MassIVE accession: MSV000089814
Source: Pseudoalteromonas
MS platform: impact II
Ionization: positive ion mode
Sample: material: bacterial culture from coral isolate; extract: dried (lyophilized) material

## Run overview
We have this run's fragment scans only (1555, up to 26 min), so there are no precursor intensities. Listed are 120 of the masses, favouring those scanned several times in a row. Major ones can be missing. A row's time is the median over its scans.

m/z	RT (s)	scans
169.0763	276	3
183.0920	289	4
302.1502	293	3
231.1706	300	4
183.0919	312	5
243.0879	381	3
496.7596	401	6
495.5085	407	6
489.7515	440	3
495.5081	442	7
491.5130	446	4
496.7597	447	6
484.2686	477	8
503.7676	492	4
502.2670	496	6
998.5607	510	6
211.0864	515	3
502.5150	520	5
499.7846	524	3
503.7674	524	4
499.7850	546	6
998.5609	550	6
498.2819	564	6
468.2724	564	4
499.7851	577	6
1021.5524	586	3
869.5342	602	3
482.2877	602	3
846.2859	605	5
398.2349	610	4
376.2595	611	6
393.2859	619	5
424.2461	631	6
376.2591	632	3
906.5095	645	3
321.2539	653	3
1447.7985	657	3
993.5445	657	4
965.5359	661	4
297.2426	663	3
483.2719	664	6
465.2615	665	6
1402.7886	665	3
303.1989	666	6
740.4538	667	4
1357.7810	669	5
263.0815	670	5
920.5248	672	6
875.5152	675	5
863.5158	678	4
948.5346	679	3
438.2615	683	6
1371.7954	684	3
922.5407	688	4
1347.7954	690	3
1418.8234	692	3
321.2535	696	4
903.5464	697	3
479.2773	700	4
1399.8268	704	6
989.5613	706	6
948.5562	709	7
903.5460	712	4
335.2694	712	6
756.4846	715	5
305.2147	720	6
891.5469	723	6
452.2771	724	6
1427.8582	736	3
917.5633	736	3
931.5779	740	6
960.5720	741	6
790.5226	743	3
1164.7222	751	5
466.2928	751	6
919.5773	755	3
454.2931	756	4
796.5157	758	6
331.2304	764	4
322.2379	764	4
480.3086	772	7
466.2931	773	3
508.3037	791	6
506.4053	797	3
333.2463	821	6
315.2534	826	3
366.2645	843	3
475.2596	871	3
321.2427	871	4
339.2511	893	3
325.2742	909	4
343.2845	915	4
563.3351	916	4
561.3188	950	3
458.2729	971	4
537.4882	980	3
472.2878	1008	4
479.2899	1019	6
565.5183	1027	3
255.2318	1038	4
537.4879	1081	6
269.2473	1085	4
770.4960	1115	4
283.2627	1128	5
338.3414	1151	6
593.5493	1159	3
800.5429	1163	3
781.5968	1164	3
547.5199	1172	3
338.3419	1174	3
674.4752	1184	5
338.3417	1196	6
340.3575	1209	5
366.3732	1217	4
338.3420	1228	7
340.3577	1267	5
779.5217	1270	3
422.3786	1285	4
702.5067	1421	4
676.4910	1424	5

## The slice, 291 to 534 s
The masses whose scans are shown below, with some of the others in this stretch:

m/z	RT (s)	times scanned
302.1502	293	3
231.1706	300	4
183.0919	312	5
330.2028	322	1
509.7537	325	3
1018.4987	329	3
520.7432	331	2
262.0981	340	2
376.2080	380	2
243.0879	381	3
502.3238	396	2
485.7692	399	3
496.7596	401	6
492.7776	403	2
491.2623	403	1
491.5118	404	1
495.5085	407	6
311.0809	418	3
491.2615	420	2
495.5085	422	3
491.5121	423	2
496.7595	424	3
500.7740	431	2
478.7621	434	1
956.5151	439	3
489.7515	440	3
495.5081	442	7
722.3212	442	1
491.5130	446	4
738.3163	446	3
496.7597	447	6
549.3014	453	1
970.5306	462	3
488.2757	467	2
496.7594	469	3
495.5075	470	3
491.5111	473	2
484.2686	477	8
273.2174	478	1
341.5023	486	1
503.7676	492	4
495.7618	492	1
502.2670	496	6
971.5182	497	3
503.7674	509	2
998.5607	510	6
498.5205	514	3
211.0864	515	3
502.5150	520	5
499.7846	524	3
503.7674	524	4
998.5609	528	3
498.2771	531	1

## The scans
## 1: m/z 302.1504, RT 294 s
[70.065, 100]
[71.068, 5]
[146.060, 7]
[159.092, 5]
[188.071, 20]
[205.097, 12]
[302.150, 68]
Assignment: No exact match. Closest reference: a known compound, CC(C)(NC(=O)C(N)Cc1c[nH]c2ccccc12)C(=O)O ([M+H]+ 290.1499), shifted by +12.0000 (+C). (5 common, 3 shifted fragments) That gives C16H19N3O3 ([M+H]+). The formula is firmer than the structure.
Peaks: m/z 302.150 C16H20N3O3+ precursor; m/z 188.071 C11H10NO2+ loss of C5H10N2O; m/z 159.092 C10H11N2+ loss of C6H9NO3; m/z 146.060 C9H8NO+ loss of C7H12N2O2; m/z 70.065 C4H8N+

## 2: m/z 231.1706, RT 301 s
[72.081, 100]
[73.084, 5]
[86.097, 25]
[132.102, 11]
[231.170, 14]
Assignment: Likely formula C11H22N2O3 ([M+H]+, ion C11H23N2O3+). (p = 0.99). Class: Carboxylic acids and derivatives.
Peaks: m/z 231.170 C11H23N2O3+ precursor; m/z 132.102 C6H14NO2+ loss of C5H9NO; m/z 86.097 C5H12N+ loss of C6H11NO3; m/z 72.081 C4H10N+ loss of C7H13NO3
Possible structures for C11H22N2O3 [M+H]+ (probability): Valylleucine, CC(C)CC(NC(=O)C(N)C(C)C)C(=O)O 0.08; ValylIsoleucine, CCC(C)C(NC(=O)C(N)C(C)C)C(=O)O 0.05; something else 0.87

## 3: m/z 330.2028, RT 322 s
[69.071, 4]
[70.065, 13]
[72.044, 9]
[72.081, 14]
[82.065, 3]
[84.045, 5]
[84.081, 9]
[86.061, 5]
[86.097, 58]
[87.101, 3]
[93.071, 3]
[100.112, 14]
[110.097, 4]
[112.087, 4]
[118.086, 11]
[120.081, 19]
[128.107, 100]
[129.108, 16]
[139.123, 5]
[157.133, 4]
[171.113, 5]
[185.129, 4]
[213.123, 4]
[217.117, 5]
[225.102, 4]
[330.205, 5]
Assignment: Likely formula C15H27N3O5 ([M+H]+, ion C15H28N3O5+). (p = 0.85).
Peaks: m/z 330.205 C15H28N3O5+ precursor; m/z 217.117 C9H17N2O4+ loss of C6H11NO; m/z 185.129 C9H17N2O2+ loss of C6H11NO3; m/z 171.113 C8H15N2O2+ loss of C7H13NO3; m/z 139.123 C8H15N2+ loss of C7H13NO5; m/z 128.107 C7H14NO+; m/z 120.081 C8H10N+; m/z 118.086 C5H12NO2+; m/z 100.112 C6H14N+; m/z 86.097 C5H12N+; m/z 86.061 C4H8NO+; m/z 84.081 C5H10N+; m/z 84.045 C4H6NO+; m/z 72.081 C4H10N+; m/z 72.044 C3H6NO+; m/z 70.065 C4H8N+

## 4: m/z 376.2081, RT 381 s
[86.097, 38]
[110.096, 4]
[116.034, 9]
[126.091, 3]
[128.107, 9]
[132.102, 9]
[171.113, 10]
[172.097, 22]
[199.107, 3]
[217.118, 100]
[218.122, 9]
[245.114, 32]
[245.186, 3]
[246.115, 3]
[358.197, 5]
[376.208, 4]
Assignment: Likely formula C16H29N3O7 ([M+H]+, ion C16H30N3O7+). (p = 1.00). Class: Carboxylic acids and derivatives.
Peaks: m/z 376.208 C16H30N3O7+ precursor; m/z 358.197 C16H28N3O6+ loss of H2O; m/z 245.114 C10H17N2O5+ loss of C6H13NO2; m/z 217.118 C9H17N2O4+ loss of C7H13NO3; m/z 172.097 C8H14NO3+; m/z 171.113 C8H15N2O2+; m/z 132.102 C6H14NO2+; m/z 128.107 C7H14NO+; m/z 116.034 C4H6NO3+; m/z 110.096 C7H12N+; m/z 86.097 C5H12N+

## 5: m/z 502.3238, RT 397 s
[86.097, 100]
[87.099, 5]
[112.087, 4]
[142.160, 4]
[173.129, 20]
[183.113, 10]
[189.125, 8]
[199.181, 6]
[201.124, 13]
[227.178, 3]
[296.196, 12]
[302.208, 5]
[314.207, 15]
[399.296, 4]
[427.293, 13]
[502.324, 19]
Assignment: Likely formula C23H43N5O7 ([M+H]+, ion C23H44N5O7+). (p = 1.00). Class: Polypeptides.
Peaks: m/z 502.324 C23H44N5O7+ precursor; m/z 427.293 C21H39N4O5+ loss of C2H5NO2; m/z 314.207 C15H28N3O4+ loss of C8H16N2O3; m/z 302.208 C14H28N3O4+; m/z 296.196 C15H26N3O3+; m/z 201.124 C9H17N2O3+; m/z 199.181 C11H23N2O+; m/z 183.113 C9H15N2O2+; m/z 173.129 C8H17N2O2+; m/z 112.087 C5H10N3+; m/z 86.097 C5H12N+

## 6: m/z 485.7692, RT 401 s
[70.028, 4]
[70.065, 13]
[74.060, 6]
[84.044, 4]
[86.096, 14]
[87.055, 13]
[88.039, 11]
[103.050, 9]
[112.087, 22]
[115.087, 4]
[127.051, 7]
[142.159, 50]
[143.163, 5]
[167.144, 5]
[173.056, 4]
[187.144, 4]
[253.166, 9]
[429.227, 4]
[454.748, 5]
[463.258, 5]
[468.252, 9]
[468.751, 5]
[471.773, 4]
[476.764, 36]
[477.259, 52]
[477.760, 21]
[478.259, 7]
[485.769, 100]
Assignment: Fragments with one fitting formula: 173.056 C6H9N2O4+, 167.144 C11H19O+, 142.159 C9H20N+, 127.051 C5H7N2O2+, 115.087 C5H11N2O+, 112.087 C5H10N3+, 103.050 C3H7N2O2+, 88.039 C3H6NO2+, 87.055 C3H7N2O+, 86.096 C5H12N+, 84.044 C4H6NO+, 74.060 C3H8NO+, 70.065 C4H8N+, 70.028 C3H4NO+. Possible markers: 86.096 (leucine or isoleucine immonium), 70.065 (proline immonium).

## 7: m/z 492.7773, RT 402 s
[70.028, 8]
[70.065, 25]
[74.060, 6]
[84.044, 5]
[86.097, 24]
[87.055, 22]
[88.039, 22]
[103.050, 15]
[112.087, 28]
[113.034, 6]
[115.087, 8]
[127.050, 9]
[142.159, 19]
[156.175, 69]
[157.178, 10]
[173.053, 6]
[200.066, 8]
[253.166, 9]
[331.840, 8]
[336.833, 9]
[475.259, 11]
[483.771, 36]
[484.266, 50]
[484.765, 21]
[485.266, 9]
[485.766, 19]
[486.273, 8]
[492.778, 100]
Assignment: Fragments with one fitting formula: 156.175 C10H22N+, 142.159 C9H20N+, 127.050 C5H7N2O2+, 115.087 C5H11N2O+, 113.034 C4H5N2O2+, 103.050 C3H7N2O2+, 88.039 C3H6NO2+, 87.055 C3H7N2O+, 86.097 C5H12N+, 84.044 C4H6NO+, 74.060 C3H8NO+, 70.065 C4H8N+, 70.028 C3H4NO+. Possible markers: 86.097 (leucine or isoleucine immonium), 70.065 (proline immonium).

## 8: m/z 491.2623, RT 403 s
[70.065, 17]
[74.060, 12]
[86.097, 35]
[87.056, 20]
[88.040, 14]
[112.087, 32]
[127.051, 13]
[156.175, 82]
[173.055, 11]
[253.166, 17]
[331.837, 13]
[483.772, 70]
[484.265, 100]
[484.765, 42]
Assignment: Fragments with one fitting formula: 173.055 C6H9N2O4+, 156.175 C10H22N+, 112.087 C5H10N3+, 88.040 C3H6NO2+, 86.097 C5H12N+, 74.060 C3H8NO+, 70.065 C4H8N+. Possible markers: 86.097 (leucine or isoleucine immonium), 70.065 (proline immonium).

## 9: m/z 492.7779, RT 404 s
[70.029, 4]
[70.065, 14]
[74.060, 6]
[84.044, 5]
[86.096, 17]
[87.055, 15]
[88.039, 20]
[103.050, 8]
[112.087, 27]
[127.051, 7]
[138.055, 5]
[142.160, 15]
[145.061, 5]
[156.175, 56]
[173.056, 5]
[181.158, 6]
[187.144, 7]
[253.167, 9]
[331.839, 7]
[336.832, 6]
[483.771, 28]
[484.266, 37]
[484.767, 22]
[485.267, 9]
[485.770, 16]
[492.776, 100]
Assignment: Fragments with one fitting formula: 173.056 C6H9N2O4+, 156.175 C10H22N+, 145.061 C5H9N2O3+, 142.160 C9H20N+, 138.055 C7H8NO2+, 103.050 C3H7N2O2+, 88.039 C3H6NO2+, 87.055 C3H7N2O+, 86.096 C5H12N+, 84.044 C4H6NO+, 74.060 C3H8NO+, 70.065 C4H8N+, 70.029 C3H4NO+. Possible markers: 86.096 (leucine or isoleucine immonium), 70.065 (proline immonium).

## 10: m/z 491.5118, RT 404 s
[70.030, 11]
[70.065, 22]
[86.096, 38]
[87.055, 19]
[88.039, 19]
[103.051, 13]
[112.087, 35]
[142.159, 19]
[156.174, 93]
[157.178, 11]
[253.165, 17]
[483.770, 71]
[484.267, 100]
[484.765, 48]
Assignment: Fragments with one fitting formula: 156.174 C10H22N+, 142.159 C9H20N+, 112.087 C5H10N3+, 88.039 C3H6NO2+, 87.055 C3H7N2O+, 86.096 C5H12N+, 70.065 C4H8N+. Possible markers: 86.096 (leucine or isoleucine immonium), 70.065 (proline immonium).

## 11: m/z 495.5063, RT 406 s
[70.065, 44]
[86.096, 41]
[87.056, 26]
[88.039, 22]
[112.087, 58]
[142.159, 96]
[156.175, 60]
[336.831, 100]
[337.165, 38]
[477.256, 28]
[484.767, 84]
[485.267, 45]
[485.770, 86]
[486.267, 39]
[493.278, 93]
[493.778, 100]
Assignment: Fragments with one fitting formula: 156.175 C10H22N+, 142.159 C9H20N+, 88.039 C3H6NO2+, 87.056 C3H7N2O+, 86.096 C5H12N+, 70.065 C4H8N+. Possible markers: 86.096 (leucine or isoleucine immonium), 70.065 (proline immonium).

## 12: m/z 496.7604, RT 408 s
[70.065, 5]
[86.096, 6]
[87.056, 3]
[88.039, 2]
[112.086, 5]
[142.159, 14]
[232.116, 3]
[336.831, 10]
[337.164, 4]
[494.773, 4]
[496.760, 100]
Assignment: Fragments with one fitting formula: 142.159 C9H20N+, 112.086 C5H10N3+, 88.039 C3H6NO2+, 87.056 C3H7N2O+, 86.096 C5H12N+, 70.065 C4H8N+. Possible markers: 86.096 (leucine or isoleucine immonium), 70.065 (proline immonium).

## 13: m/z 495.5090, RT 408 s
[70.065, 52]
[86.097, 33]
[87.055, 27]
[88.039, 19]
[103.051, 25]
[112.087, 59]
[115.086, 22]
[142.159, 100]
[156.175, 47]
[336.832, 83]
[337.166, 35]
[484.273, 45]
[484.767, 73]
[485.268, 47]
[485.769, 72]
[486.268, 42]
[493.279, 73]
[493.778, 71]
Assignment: Fragments with one fitting formula: 156.175 C10H22N+, 142.159 C9H20N+, 115.086 C5H11N2O+, 112.087 C5H10N3+, 103.051 C3H7N2O2+, 88.039 C3H6NO2+, 87.055 C3H7N2O+, 86.097 C5H12N+, 70.065 C4H8N+. Possible markers: 86.097 (leucine or isoleucine immonium), 70.065 (proline immonium).

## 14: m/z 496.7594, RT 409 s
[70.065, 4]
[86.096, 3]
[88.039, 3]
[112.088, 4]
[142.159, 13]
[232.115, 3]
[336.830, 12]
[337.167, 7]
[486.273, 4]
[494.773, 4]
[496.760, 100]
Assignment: Fragments with one fitting formula: 142.159 C9H20N+, 88.039 C3H6NO2+, 86.096 C5H12N+, 70.065 C4H8N+. Possible markers: 86.096 (leucine or isoleucine immonium), 70.065 (proline immonium).

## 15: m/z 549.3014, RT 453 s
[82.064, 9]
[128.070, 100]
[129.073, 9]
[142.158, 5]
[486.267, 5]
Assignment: Fragments with one fitting formula: 142.158 C9H20N+, 82.064 C5H8N+.

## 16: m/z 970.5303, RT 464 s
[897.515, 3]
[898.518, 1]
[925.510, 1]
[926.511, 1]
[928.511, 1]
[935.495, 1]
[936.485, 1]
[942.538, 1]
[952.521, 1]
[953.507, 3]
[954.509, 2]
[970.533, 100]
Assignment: Mass differences fit NH3 to 953.507, H2O to 952.521, CO to 942.538, CH3NO to 925.510.

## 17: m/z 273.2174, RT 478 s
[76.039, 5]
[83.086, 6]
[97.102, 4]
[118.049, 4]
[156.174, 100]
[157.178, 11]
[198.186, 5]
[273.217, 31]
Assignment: Likely formula C14H28N2O3 ([M+H]+, ion C14H29N2O3+). (p = 0.99). Class: Carboxylic acids and derivatives.
Peaks: m/z 273.217 C14H29N2O3+ precursor; m/z 198.186 C12H24NO+ loss of C2H5NO2; m/z 156.174 C10H22N+ loss of C4H7NO3; m/z 118.049 C4H8NO3+ loss of C10H21N; m/z 83.086 C6H11+ loss of C8H18N2O3; m/z 76.039 C2H6NO2+ loss of C12H23NO
Possible structures for C14H28N2O3 [M+H]+ (probability): CCCCCCCCCC(N)CC(=O)NCC(=O)O (in silico) 0.21; something else 0.79

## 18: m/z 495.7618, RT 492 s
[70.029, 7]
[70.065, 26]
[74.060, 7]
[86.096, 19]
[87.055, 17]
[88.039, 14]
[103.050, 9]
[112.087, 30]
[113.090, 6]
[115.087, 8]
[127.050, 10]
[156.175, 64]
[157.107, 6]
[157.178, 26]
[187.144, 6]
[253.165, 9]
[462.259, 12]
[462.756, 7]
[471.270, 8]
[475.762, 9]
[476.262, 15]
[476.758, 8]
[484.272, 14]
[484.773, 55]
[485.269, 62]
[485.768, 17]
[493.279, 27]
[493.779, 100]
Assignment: Fragments with one fitting formula: 156.175 C10H22N+, 127.050 C5H7N2O2+, 115.087 C5H11N2O+, 112.087 C5H10N3+, 103.050 C3H7N2O2+, 88.039 C3H6NO2+, 87.055 C3H7N2O+, 86.096 C5H12N+, 74.060 C3H8NO+, 70.065 C4H8N+, 70.029 C3H4NO+. Possible markers: 86.096 (leucine or isoleucine immonium), 70.065 (proline immonium).

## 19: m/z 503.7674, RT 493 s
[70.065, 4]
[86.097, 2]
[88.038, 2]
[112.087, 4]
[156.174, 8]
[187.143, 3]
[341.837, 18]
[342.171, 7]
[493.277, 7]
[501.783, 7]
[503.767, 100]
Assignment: Fragments with one fitting formula: 156.174 C10H22N+, 112.087 C5H10N3+, 86.097 C5H12N+, 70.065 C4H8N+. Possible markers: 70.065 (proline immonium).

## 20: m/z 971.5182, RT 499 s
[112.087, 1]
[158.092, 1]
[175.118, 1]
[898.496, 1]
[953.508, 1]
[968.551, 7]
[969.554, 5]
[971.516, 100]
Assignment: Mass differences fit H2O to 953.508. Fragments with one fitting formula: 158.092 C6H12N3O2+, 112.087 C5H10N3+.

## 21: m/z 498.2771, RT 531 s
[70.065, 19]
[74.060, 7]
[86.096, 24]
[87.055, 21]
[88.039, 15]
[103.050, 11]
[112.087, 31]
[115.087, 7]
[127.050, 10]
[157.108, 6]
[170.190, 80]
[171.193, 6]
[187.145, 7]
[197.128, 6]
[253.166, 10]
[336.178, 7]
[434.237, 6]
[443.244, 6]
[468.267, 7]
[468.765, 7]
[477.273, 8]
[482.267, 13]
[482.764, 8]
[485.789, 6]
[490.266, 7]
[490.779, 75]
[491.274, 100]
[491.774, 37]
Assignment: Fragments with one fitting formula: 170.190 C11H24N+, 157.108 C6H13N4O+, 127.050 C5H7N2O2+, 115.087 C5H11N2O+, 112.087 C5H10N3+, 103.050 C3H7N2O2+, 88.039 C3H6NO2+, 87.055 C3H7N2O+, 86.096 C5H12N+, 74.060 C3H8NO+, 70.065 C4H8N+. Possible markers: 86.096 (leucine or isoleucine immonium), 70.065 (proline immonium).

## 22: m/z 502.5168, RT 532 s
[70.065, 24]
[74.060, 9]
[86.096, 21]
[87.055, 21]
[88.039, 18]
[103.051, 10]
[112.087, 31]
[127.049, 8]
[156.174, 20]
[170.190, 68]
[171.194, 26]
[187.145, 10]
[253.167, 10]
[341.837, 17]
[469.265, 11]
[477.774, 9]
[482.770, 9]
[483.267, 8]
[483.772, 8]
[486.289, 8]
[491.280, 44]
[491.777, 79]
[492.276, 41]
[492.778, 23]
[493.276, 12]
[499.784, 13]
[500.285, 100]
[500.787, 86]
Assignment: Fragments with one fitting formula: 170.190 C11H24N+, 156.174 C10H22N+, 112.087 C5H10N3+, 88.039 C3H6NO2+, 87.055 C3H7N2O+, 86.096 C5H12N+, 74.060 C3H8NO+, 70.065 C4H8N+. Possible markers: 86.096 (leucine or isoleucine immonium), 70.065 (proline immonium).

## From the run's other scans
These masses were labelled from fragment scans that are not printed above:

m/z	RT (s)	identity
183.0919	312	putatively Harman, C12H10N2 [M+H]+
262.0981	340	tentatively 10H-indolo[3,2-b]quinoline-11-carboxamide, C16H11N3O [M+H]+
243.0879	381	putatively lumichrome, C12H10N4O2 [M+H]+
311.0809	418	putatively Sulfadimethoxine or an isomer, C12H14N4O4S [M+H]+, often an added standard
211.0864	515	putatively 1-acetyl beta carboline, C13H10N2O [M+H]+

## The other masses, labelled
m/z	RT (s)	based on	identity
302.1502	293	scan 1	probably C16H19N3O3 [M+H]+
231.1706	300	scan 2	probably C11H22N2O3 [M+H]+
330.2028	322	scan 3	probably C15H27N3O5 [M+H]+
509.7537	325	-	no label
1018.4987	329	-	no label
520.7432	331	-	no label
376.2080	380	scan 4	probably C16H29N3O7 [M+H]+
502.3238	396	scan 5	probably C23H43N5O7 [M+H]+
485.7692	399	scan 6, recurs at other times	no label (perhaps background, or a peak's tail)
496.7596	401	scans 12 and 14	no label
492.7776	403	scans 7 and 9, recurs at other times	no label (perhaps background, or a peak's tail)
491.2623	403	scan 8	no label
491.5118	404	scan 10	no label
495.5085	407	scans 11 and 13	no label
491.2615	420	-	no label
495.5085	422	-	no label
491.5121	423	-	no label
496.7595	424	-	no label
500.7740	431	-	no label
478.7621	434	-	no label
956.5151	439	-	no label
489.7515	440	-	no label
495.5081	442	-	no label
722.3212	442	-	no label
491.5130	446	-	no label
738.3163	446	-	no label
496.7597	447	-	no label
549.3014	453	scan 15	no label
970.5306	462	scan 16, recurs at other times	no label (perhaps background, or a peak's tail)
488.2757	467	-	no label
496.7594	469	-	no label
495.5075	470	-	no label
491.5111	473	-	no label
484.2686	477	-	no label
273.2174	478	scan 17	probably C14H28N2O3 [M+H]+
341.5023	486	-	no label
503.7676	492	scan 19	no label
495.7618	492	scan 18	no label
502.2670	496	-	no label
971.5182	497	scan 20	no label
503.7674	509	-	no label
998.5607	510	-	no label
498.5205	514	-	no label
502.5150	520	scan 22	no label
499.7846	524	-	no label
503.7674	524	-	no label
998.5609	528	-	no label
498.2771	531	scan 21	no label